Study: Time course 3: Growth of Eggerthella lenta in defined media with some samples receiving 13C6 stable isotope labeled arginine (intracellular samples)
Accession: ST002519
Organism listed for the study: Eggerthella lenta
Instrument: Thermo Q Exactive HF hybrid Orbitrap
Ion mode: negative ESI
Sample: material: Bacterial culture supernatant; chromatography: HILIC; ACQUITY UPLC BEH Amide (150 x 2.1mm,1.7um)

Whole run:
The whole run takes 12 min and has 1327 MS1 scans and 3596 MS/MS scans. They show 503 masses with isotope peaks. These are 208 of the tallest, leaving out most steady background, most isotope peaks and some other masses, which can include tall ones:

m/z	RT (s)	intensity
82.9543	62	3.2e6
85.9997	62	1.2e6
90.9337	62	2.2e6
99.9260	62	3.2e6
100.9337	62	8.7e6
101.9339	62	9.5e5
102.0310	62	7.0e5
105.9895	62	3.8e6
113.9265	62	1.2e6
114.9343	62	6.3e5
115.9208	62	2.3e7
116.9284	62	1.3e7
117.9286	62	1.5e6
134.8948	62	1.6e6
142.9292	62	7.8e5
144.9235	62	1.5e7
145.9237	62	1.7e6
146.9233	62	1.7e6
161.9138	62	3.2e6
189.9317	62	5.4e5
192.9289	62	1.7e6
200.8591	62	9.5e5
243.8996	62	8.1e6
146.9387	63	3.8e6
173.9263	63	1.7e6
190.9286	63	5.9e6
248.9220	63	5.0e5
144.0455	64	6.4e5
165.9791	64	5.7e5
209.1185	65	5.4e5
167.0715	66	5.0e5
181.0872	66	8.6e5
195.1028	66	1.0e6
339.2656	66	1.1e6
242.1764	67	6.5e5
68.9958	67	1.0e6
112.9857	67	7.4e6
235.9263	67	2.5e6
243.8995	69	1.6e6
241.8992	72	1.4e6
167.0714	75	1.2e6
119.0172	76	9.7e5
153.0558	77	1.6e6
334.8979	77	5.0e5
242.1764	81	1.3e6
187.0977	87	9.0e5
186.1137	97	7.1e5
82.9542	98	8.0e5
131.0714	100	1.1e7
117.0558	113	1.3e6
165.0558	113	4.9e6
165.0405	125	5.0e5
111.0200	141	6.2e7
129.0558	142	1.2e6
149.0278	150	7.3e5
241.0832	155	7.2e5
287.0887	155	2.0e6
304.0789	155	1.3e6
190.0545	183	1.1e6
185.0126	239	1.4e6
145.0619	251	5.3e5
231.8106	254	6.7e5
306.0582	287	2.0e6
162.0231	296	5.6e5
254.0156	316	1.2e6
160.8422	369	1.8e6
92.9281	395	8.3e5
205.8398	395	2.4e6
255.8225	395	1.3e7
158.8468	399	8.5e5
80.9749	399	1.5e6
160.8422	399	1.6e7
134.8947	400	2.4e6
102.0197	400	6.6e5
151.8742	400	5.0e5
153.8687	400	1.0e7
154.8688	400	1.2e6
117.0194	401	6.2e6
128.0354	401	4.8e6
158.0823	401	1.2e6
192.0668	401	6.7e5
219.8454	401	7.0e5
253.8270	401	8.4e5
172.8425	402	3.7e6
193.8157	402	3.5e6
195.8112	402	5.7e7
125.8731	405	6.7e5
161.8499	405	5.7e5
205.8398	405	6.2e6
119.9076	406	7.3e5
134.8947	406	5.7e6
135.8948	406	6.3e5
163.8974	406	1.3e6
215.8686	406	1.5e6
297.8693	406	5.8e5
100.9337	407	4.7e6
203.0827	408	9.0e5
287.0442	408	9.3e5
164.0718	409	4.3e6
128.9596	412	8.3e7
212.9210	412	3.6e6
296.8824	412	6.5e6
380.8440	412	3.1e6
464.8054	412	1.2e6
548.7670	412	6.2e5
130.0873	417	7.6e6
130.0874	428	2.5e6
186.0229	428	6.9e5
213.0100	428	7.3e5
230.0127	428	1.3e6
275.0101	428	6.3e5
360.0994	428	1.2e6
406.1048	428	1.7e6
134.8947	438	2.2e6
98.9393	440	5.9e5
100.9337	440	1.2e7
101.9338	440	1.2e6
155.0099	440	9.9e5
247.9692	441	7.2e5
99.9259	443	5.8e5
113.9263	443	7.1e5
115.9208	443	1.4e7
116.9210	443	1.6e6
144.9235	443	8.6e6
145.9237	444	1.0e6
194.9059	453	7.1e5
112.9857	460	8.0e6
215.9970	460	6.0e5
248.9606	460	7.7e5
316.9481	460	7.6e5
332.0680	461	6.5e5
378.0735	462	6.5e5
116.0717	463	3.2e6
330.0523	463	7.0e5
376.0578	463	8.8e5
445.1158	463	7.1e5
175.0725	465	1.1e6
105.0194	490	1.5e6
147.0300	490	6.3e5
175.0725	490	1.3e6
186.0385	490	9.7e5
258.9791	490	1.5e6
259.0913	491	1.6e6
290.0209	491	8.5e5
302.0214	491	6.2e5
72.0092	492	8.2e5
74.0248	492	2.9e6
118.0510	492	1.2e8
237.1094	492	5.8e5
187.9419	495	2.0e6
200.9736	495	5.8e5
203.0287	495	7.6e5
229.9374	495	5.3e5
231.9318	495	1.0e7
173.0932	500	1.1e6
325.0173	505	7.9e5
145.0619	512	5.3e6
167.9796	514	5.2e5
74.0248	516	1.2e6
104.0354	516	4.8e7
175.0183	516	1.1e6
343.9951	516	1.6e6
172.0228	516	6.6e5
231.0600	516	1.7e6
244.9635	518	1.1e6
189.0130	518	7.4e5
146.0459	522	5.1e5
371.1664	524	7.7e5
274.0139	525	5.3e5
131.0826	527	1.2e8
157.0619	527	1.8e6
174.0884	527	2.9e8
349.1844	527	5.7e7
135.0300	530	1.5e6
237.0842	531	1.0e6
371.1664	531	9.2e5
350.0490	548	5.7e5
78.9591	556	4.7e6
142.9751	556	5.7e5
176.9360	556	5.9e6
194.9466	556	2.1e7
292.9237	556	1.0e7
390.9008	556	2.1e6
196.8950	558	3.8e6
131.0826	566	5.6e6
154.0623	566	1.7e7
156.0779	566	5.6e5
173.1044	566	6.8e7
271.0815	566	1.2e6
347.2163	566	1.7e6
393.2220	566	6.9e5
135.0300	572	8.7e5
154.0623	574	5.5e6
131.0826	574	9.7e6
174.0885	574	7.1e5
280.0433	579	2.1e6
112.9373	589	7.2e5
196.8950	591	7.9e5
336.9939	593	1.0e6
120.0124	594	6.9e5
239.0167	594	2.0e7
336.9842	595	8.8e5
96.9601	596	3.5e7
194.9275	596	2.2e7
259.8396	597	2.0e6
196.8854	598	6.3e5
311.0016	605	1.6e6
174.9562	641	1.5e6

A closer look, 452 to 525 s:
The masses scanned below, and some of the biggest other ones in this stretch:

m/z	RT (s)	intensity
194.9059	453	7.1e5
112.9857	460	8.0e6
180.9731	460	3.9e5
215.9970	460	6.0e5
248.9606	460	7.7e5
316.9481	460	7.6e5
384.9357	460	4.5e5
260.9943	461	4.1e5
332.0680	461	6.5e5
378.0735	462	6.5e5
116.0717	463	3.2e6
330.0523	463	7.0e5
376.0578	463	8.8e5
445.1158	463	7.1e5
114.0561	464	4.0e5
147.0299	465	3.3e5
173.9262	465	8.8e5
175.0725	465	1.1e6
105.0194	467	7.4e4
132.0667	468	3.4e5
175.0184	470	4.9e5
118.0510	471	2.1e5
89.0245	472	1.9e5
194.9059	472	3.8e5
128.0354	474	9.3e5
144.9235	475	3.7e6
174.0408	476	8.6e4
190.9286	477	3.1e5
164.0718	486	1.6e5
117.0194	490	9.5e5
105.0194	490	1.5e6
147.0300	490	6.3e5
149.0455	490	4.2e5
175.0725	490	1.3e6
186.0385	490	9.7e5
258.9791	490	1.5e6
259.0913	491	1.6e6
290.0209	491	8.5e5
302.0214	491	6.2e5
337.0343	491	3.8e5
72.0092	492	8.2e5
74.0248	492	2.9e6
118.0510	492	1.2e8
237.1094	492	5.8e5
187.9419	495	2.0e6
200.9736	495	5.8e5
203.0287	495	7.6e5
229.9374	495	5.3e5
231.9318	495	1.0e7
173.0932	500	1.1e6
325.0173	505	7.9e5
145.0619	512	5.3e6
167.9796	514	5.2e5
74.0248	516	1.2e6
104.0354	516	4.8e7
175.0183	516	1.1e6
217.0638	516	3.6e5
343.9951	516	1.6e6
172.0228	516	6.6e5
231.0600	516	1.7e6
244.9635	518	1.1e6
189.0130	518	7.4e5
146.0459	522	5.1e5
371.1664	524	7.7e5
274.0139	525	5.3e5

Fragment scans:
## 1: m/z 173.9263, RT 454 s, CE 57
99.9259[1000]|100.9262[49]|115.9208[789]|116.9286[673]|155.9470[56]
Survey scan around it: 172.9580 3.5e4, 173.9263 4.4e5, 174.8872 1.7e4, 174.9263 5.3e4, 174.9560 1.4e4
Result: Likely metal adduct ion. (p = 0.86)

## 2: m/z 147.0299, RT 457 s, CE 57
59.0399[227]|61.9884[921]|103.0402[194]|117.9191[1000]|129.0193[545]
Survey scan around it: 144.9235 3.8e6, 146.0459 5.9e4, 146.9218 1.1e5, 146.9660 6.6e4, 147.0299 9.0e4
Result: Composition C5H7O5-; not identified further. A better scan would help confirm this. Some main peaks are unassigned, so the spectrum may be mixed. The spectrum may be mixed.

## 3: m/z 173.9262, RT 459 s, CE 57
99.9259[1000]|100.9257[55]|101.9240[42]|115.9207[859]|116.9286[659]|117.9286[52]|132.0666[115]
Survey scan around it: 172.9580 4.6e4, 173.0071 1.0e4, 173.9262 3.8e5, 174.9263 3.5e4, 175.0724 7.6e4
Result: Likely metal adduct ion. (p = 0.86)

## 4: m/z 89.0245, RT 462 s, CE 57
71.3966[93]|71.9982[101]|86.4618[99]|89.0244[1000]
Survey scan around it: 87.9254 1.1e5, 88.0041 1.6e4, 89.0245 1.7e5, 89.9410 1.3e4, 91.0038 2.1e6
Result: Best ion formula, uncertain: C3H5O3-. A better scan would help confirm this.

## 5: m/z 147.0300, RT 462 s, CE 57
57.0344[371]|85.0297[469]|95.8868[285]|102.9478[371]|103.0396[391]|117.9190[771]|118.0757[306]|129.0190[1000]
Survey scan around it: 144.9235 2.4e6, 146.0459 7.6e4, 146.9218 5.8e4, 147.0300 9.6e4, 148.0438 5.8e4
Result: Composition C5H7O5-; not identified further. (p = 1.00).
Assigned peaks:
57.0344 C3H5O- loss of C2H2O4
85.0297 C4H5O2- loss of CH2O3
103.0396 C4H7O3- loss of CO2
129.0190 C5H5O4- loss of H2O

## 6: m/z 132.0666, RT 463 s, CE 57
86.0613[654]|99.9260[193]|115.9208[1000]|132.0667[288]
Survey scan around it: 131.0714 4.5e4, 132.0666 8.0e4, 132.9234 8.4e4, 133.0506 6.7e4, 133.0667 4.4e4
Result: Composition C5H10NO3-; not identified further. Some main peaks are unassigned, so the spectrum may be mixed.

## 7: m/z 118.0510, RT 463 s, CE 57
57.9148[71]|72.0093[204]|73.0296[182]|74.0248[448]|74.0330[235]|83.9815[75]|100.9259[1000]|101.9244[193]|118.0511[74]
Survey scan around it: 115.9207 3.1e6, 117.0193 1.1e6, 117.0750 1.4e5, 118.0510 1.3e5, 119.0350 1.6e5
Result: No annotation. The spectrum may be mixed.

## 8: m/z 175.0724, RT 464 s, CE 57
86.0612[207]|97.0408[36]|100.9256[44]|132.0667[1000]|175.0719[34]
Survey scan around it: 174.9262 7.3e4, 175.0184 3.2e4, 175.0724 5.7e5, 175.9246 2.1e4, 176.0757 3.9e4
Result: Likely formula C6H12N2O4 ([M-H]-, ion C6H11N2O4-). (p = 0.99).
Ranked candidates for C6H12N2O4 [M-H]-:
NC(=O)OCCCC(N)C(=O)O (in silico) (0.09)
5-(carbamoylamino)-2-hydroxypentanoic acid, NC(=O)NCCCC(O)C(=O)O (in silico) (0.05)
none of these (0.86)
Assigned peaks:
86.0612 C4H8NO- loss of C2H3NO3
132.0667 C5H10NO3- loss of HNCO
175.0719 C6H11N2O4- (precursor)

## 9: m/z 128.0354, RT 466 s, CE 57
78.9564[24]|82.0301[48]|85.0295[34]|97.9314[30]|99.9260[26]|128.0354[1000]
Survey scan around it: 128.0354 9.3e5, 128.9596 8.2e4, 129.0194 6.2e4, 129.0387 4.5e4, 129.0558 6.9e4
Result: Composition C5H6NO3-; not identified further. (p = 1.00).
Assigned peaks:
82.0301 C4H4NO- loss of CH2O2
85.0295 C4H5O2- loss of HNCO
128.0354 C5H6NO3- (precursor)

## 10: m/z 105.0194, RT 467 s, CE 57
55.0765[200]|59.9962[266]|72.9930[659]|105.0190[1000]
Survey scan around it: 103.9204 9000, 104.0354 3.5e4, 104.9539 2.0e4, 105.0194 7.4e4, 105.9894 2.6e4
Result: Composition C3H5O4-; not identified further. (p = 1.00).
Assigned peaks:
72.9930 C2HO3- loss of CH4O
105.0190 C3H5O4- (precursor)

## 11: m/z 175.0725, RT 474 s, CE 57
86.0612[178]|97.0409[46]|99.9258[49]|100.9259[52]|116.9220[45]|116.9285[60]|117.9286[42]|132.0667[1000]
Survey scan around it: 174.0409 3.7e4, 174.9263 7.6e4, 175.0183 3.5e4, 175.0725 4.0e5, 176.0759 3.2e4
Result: Likely formula C6H12N2O4 ([M-H]-, ion C6H11N2O4-). (p = 0.99).
Ranked candidates for C6H12N2O4 [M-H]-:
NC(=O)OCCCC(N)C(=O)O (in silico) (0.09)
5-(carbamoylamino)-2-hydroxypentanoic acid, NC(=O)NCCCC(O)C(=O)O (in silico) (0.05)
none of these (0.86)
Assigned peaks:
86.0612 C4H8NO- loss of C2H3NO3
97.0409 C4H5N2O- loss of C2H6O3
132.0667 C5H10NO3- loss of HNCO

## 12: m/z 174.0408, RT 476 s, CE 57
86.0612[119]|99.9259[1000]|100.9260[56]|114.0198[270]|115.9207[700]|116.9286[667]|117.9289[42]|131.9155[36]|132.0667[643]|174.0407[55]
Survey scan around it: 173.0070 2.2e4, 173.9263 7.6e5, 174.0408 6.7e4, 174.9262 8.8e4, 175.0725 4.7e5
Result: Composition C6H8NO5-; not identified further. Another ion of the same compound would help confirm this. Some main peaks are unassigned, so the spectrum may be mixed. The spectrum may be mixed.

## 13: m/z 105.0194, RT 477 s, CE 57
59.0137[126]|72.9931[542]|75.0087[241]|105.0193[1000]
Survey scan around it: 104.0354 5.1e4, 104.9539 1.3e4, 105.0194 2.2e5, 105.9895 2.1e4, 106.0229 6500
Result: Composition C3H5O4-; not identified further. (p = 1.00).
Assigned peaks:
59.0137 C2H3O2- loss of CH2O2
72.9931 C2HO3- loss of CH4O
75.0087 C2H3O3- loss of CH2O
105.0193 C3H5O4- (precursor)

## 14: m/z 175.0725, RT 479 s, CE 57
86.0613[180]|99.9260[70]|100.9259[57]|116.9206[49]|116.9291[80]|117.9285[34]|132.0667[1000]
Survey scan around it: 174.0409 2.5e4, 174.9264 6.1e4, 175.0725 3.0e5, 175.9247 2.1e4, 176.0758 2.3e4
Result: Likely formula C6H12N2O4 ([M-H]-, ion C6H11N2O4-). (p = 0.99).
Ranked candidates for C6H12N2O4 [M-H]-:
NC(=O)OCCCC(N)C(=O)O (in silico) (0.09)
5-(carbamoylamino)-2-hydroxypentanoic acid, NC(=O)NCCCC(O)C(=O)O (in silico) (0.05)
none of these (0.86)
Assigned peaks:
86.0613 C4H8NO- loss of C2H3NO3
132.0667 C5H10NO3- loss of HNCO

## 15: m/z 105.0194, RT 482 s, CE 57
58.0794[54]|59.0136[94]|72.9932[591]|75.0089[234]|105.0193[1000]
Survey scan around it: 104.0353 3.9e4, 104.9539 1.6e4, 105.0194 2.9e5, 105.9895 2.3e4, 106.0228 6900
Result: Composition C3H5O4-; not identified further. (p = 1.00).
Assigned peaks:
59.0136 C2H3O2- loss of CH2O2
72.9932 C2HO3- loss of CH4O
75.0089 C2H3O3- loss of CH2O
105.0193 C3H5O4- (precursor)

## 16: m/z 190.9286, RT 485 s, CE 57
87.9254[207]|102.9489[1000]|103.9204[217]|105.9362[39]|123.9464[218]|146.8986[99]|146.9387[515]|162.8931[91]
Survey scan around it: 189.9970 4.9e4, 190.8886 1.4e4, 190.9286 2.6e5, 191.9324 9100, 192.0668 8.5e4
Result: Likely inorganic or metal-containing ion. (p = 0.80)

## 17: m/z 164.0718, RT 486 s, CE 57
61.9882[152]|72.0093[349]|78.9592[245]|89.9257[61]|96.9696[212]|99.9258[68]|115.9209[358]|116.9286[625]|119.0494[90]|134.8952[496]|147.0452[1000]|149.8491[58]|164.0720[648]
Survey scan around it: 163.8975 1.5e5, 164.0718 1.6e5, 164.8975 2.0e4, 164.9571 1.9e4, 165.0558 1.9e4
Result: Composition C9H10NO2-; not identified further. Some main peaks are unassigned, so the spectrum may be mixed.

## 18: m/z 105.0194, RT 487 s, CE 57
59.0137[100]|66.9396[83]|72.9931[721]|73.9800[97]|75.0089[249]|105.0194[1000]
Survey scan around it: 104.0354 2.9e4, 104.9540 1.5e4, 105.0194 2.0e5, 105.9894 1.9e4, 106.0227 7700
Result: Composition C3H5O4-; not identified further. (p = 1.00).
Assigned peaks:
59.0137 C2H3O2- loss of CH2O2
72.9931 C2HO3- loss of CH4O
75.0089 C2H3O3- loss of CH2O
105.0194 C3H5O4- (precursor)

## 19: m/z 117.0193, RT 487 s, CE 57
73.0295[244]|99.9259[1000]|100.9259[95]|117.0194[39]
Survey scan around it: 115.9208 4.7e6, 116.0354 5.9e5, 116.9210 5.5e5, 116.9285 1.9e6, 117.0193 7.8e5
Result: Composition C4H5O4-; not identified further. The spectrum may be mixed.

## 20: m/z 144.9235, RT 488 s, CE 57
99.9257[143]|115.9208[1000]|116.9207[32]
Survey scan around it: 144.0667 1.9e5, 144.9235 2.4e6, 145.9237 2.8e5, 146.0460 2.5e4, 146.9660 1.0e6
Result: Likely inorganic or metal-containing ion. (p = 0.80)

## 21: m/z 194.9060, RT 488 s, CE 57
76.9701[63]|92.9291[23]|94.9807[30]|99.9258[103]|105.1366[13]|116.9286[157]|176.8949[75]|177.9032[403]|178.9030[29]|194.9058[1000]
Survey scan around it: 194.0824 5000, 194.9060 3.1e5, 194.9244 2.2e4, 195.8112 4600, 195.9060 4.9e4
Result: Likely inorganic or metal-containing ion. (p = 0.80)

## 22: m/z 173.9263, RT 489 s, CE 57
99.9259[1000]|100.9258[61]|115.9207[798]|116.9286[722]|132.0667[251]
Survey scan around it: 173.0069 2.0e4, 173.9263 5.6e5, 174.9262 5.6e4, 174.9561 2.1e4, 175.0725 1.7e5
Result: Likely metal adduct ion. (p = 0.86)

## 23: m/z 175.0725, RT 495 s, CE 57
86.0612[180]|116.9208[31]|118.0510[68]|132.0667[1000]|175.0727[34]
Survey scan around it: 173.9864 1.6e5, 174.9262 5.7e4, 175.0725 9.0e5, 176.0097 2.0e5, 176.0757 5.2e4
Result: Likely formula C6H12N2O4 ([M-H]-, ion C6H11N2O4-). (p = 0.99).
Ranked candidates for C6H12N2O4 [M-H]-:
NC(=O)OCCCC(N)C(=O)O (in silico) (0.09)
5-(carbamoylamino)-2-hydroxypentanoic acid, NC(=O)NCCCC(O)C(=O)O (in silico) (0.05)
none of these (0.86)
Assigned peaks:
86.0612 C4H8NO- loss of C2H3NO3
118.0510 C4H8NO3- loss of C2H3NO
132.0667 C5H10NO3- loss of HNCO
175.0727 C6H11N2O4- (precursor)

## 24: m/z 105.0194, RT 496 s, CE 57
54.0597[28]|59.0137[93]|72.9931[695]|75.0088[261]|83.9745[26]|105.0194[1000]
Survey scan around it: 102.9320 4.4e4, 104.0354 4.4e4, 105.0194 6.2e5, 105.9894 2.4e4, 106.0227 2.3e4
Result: Composition C3H5O4-; not identified further. (p = 1.00).
Assigned peaks:
59.0137 C2H3O2- loss of CH2O2
72.9931 C2HO3- loss of CH4O
75.0088 C2H3O3- loss of CH2O
105.0194 C3H5O4- (precursor)

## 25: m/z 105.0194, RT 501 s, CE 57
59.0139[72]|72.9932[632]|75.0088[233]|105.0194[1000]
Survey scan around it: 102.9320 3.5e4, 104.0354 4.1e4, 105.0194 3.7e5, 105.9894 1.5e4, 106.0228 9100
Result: Composition C3H5O4-; not identified further. (p = 1.00).
Assigned peaks:
59.0139 C2H3O2- loss of CH2O2
72.9932 C2HO3- loss of CH4O
75.0088 C2H3O3- loss of CH2O
105.0194 C3H5O4- (precursor)

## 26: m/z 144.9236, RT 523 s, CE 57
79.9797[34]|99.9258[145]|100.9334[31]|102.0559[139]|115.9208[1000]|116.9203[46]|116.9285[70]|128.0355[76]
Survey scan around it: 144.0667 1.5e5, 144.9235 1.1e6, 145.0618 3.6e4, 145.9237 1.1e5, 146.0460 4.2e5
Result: Likely metal adduct ion. (p = 0.75)

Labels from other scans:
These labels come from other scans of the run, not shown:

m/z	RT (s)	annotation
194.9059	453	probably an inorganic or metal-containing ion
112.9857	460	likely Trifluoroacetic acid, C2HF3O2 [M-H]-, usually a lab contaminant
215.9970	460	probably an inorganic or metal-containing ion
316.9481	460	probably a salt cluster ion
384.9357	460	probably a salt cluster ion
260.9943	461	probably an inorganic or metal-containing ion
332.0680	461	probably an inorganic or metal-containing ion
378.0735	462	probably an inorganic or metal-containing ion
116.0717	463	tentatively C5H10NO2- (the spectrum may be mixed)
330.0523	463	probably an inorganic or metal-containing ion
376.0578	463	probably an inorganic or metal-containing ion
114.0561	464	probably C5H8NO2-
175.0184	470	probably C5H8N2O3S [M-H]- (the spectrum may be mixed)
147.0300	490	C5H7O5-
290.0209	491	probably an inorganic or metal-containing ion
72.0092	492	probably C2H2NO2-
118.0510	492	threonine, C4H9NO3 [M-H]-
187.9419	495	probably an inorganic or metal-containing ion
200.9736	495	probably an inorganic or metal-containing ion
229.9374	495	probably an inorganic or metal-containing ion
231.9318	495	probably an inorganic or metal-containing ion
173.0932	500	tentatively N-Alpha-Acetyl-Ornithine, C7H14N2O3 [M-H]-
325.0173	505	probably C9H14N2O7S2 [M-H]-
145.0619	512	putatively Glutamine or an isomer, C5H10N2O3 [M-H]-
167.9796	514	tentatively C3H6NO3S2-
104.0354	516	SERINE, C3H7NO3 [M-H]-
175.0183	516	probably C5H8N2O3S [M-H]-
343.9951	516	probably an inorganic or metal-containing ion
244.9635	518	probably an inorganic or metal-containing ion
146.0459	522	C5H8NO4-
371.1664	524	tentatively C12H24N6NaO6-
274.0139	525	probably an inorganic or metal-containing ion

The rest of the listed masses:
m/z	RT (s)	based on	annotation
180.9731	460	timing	probably [M-H+HCOONa]- of the molecule that gives 112.9857 (likely Trifluoroacetic acid), usually a lab contaminant
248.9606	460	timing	probably [2M+Na-2H]- of the molecule that gives 112.9857 (likely Trifluoroacetic acid), usually a lab contaminant
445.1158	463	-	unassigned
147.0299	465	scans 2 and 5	probably C5H7O5- (the spectrum may be mixed)
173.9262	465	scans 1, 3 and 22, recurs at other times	probably a metal adduct ion (perhaps background, or a peak's tail)
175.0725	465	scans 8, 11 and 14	probably C6H12N2O4 [M-H]-
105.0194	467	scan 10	C3H5O4-
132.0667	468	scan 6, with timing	C5H10NO3-, probably an in-source fragment of the molecule that gives 175.0725 (C6H12N2O4)
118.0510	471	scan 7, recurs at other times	unassigned (perhaps background, or a peak's tail)
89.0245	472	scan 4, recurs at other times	tentatively C3H5O3- (perhaps background, or a peak's tail)
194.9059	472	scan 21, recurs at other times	probably an inorganic or metal-containing ion (perhaps background, or a peak's tail)
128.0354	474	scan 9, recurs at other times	C5H6NO3- (perhaps background, or a peak's tail)
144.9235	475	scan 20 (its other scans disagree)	probably an inorganic or metal-containing ion
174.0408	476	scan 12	probably C6H8NO5- (the spectrum may be mixed)
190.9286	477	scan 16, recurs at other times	probably an inorganic or metal-containing ion (perhaps background, or a peak's tail)
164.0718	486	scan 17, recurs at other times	probably C9H10NO2- (the spectrum may be mixed) (perhaps background, or a peak's tail)
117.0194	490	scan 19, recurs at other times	probably C4H5O4- (the spectrum may be mixed) (perhaps background, or a peak's tail)
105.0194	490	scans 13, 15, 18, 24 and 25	C3H5O4-
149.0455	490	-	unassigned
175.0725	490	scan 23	probably C6H12N2O4 [M-H]-
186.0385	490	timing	probably [M-H+HCOONa]- of the molecule that gives 118.0510 (threonine)
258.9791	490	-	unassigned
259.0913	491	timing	probably [2M+Na-2H]- of the molecule that gives 118.0510 (threonine)
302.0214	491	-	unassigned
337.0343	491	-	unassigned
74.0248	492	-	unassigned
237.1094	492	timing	probably [2M-H]- of the molecule that gives 118.0510 (threonine)
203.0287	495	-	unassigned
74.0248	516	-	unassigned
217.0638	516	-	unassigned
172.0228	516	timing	probably [M-H+HCOONa]- of the molecule that gives 104.0354 (SERINE)
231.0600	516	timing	probably [2M+Na-2H]- of the molecule that gives 104.0354 (SERINE)
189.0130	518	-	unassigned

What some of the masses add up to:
- At 460 s, 3 masses probably come from one molecule, likely Trifluoroacetic acid (C2HF3O2), usually a lab contaminant: 112.9857 [M-H]-, 180.9731 [M-H+HCOONa]- and 248.9606 [2M+Na-2H]-.
- At 465 s, 2 masses probably come from one molecule, C6H12N2O4: 175.0725 [M-H]- and 132.0667 fragment.
- At 492 s, 4 masses probably come from one molecule, threonine (C4H9NO3): 118.0510 [M-H]-, 186.0385 [M-H+HCOONa]-, 237.1094 [2M-H]- and 259.0913 [2M+Na-2H]-.
- At 516 s, 3 masses probably come from one molecule, SERINE (C3H7NO3): 104.0354 [M-H]-, 172.0228 [M-H+HCOONa]- and 231.0600 [2M+Na-2H]-.